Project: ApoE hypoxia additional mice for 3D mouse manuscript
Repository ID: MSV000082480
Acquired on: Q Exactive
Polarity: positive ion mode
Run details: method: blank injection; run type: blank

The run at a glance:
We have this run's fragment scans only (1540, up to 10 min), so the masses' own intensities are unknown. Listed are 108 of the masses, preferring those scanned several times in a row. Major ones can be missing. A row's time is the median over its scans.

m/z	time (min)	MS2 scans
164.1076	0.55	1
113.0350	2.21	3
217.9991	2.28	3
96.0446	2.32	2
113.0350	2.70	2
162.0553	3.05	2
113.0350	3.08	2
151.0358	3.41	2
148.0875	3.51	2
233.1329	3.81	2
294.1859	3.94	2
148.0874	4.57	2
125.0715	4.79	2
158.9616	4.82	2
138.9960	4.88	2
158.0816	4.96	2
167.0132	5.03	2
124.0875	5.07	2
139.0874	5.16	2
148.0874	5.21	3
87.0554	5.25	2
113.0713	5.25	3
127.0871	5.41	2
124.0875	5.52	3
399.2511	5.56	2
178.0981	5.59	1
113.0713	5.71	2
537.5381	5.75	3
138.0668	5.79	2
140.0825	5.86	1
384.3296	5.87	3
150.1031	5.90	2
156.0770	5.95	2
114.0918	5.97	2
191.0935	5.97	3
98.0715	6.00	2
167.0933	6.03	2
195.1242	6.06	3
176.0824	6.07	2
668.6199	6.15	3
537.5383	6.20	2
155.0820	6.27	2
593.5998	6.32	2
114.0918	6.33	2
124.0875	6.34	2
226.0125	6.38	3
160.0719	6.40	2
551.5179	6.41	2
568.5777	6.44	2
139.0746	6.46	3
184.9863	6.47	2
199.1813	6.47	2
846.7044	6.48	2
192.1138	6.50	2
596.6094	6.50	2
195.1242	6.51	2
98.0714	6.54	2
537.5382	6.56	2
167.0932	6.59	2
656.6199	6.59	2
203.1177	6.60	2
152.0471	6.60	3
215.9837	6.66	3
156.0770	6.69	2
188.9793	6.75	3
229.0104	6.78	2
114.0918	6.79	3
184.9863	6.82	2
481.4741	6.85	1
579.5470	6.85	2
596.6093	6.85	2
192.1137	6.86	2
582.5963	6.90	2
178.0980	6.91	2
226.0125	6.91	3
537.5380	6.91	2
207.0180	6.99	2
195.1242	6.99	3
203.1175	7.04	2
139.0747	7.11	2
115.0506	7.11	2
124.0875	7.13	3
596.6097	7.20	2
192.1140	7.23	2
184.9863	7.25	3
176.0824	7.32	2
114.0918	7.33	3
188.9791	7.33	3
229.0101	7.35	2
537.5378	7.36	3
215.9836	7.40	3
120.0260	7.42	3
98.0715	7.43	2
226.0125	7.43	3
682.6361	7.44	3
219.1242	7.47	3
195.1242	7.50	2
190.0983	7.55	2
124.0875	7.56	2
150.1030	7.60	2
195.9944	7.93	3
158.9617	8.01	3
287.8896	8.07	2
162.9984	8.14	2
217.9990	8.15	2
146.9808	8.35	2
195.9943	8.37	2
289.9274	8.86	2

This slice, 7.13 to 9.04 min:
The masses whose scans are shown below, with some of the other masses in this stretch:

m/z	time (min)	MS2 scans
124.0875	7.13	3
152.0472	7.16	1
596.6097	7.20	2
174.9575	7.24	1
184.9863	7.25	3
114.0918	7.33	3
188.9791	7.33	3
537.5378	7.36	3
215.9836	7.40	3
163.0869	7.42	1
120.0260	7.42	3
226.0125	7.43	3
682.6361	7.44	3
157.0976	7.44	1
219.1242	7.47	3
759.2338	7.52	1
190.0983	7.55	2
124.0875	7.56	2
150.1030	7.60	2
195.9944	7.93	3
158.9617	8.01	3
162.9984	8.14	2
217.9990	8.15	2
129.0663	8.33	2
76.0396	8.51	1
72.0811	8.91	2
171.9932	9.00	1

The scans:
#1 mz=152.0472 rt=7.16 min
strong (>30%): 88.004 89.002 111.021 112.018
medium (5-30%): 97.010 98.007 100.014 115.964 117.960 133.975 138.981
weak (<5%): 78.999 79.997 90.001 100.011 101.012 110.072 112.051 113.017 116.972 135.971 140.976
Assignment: Ion formula probably C6H11KNO+. This ion alone may not settle the call. Much of the strong signal is not assigned to this ion.

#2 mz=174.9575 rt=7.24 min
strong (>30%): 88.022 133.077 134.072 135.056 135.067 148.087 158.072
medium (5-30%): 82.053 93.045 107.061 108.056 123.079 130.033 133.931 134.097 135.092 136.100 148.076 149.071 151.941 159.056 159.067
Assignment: No formula scored well. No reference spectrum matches.

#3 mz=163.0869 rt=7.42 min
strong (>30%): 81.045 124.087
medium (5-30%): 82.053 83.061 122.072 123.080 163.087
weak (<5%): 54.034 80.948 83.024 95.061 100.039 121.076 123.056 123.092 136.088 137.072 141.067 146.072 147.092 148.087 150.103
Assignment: Ion formula probably C9H11N2O+.

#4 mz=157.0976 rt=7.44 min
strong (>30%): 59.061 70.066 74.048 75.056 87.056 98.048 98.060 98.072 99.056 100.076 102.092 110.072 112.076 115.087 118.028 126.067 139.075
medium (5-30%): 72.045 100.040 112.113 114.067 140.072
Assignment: Ion C7H13N2O2+, likely [M+H]+ of C7H12N2O2; structure open.
Peak formulas, by exact mass:
  59.061 C2H7N2+
  70.066 C4H8N+
  72.045 C3H6NO+
  75.056 C2H7N2O+
  87.056 C3H7N2O+
  98.060 C5H8NO+
  99.056 C4H7N2O+
  100.040 C4H6NO2+
  100.076 C5H10NO+
  102.092 C5H12NO+
  112.076 C6H10NO+
  115.087 C5H11N2O+
  140.072 C7H10NO2+

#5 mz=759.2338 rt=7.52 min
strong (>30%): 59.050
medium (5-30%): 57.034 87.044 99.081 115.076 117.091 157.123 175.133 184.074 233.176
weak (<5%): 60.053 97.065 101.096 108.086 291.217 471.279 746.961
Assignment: Low-mass fragments fit 157.123 C9H17O2+, 117.091 C6H13O2+, 115.076 C6H11O2+, 99.081 C6H11O+, 87.044 C4H7O2+, 59.050 C3H7O+, 57.034 C3H5O+. Candidate ion formulas, none certain: C33H43O20+ 0.48. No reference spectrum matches.

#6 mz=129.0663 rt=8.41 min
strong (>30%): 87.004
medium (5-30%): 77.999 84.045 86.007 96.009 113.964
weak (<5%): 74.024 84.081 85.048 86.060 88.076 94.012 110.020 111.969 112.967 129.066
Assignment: Neutral losses: CH3NO to 84.045. Low-mass fragments fit 84.045 C4H6NO+. Commonly read as 84.045 (glutamate or glutamine fragment), though other structures fit. No formula scored well. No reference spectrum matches.

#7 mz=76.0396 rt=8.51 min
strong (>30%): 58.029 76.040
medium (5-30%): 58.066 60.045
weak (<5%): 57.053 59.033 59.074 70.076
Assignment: Ion C2H6NO2+, likely [M+H]+ of C2H5NO2; structure open. Class: Carboxylic acids and derivatives.
Peak formulas, by exact mass:
  58.029 C2H4NO+
  76.040 C2H6NO2+ (precursor)
Candidates for C2H5NO2 [M+H]+, with the chance of each:
  Glycine, NCC(=O)O 0.45
  not listed 0.55

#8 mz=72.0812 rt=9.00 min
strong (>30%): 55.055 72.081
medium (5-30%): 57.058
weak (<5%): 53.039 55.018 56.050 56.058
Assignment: Ion formula probably C4H10N+.
Peak formulas, by exact mass:
  55.055 C4H7+
  72.081 C4H10N+ (precursor)

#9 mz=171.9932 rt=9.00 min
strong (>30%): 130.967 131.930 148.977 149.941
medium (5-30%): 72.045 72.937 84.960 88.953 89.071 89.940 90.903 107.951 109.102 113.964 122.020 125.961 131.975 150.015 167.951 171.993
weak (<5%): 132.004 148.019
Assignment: Likely inorganic or metal-containing ion.

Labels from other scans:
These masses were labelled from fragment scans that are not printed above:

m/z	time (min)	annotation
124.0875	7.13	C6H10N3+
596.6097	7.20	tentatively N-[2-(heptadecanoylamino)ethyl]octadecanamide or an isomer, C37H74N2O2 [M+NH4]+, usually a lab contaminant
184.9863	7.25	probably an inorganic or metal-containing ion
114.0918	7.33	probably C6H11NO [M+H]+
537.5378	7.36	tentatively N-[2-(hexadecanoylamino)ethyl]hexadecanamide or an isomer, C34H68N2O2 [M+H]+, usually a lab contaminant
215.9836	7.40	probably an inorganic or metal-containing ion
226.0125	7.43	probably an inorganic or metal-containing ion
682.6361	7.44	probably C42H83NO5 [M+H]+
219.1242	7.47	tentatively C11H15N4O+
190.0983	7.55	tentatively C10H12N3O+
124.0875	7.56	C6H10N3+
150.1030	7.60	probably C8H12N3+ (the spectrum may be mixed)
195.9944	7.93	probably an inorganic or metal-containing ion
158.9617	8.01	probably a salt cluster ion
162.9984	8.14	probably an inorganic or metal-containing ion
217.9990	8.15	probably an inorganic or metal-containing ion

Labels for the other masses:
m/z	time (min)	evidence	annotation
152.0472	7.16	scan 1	tentatively C6H11KNO+ (the spectrum may be mixed)
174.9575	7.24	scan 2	unknown
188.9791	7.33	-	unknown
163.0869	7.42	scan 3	tentatively C9H11N2O+
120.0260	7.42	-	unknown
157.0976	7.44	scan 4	probably C7H12N2O2 [M+H]+
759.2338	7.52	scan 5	unknown
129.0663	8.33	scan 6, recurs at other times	unknown (perhaps background, or a peak's tail)
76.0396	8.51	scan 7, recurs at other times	probably C2H5NO2 [M+H]+ (perhaps background, or a peak's tail)
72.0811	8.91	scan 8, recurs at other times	tentatively C4H10N+ (perhaps background, or a peak's tail)
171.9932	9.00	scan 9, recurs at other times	probably an inorganic or metal-containing ion (perhaps background, or a peak's tail)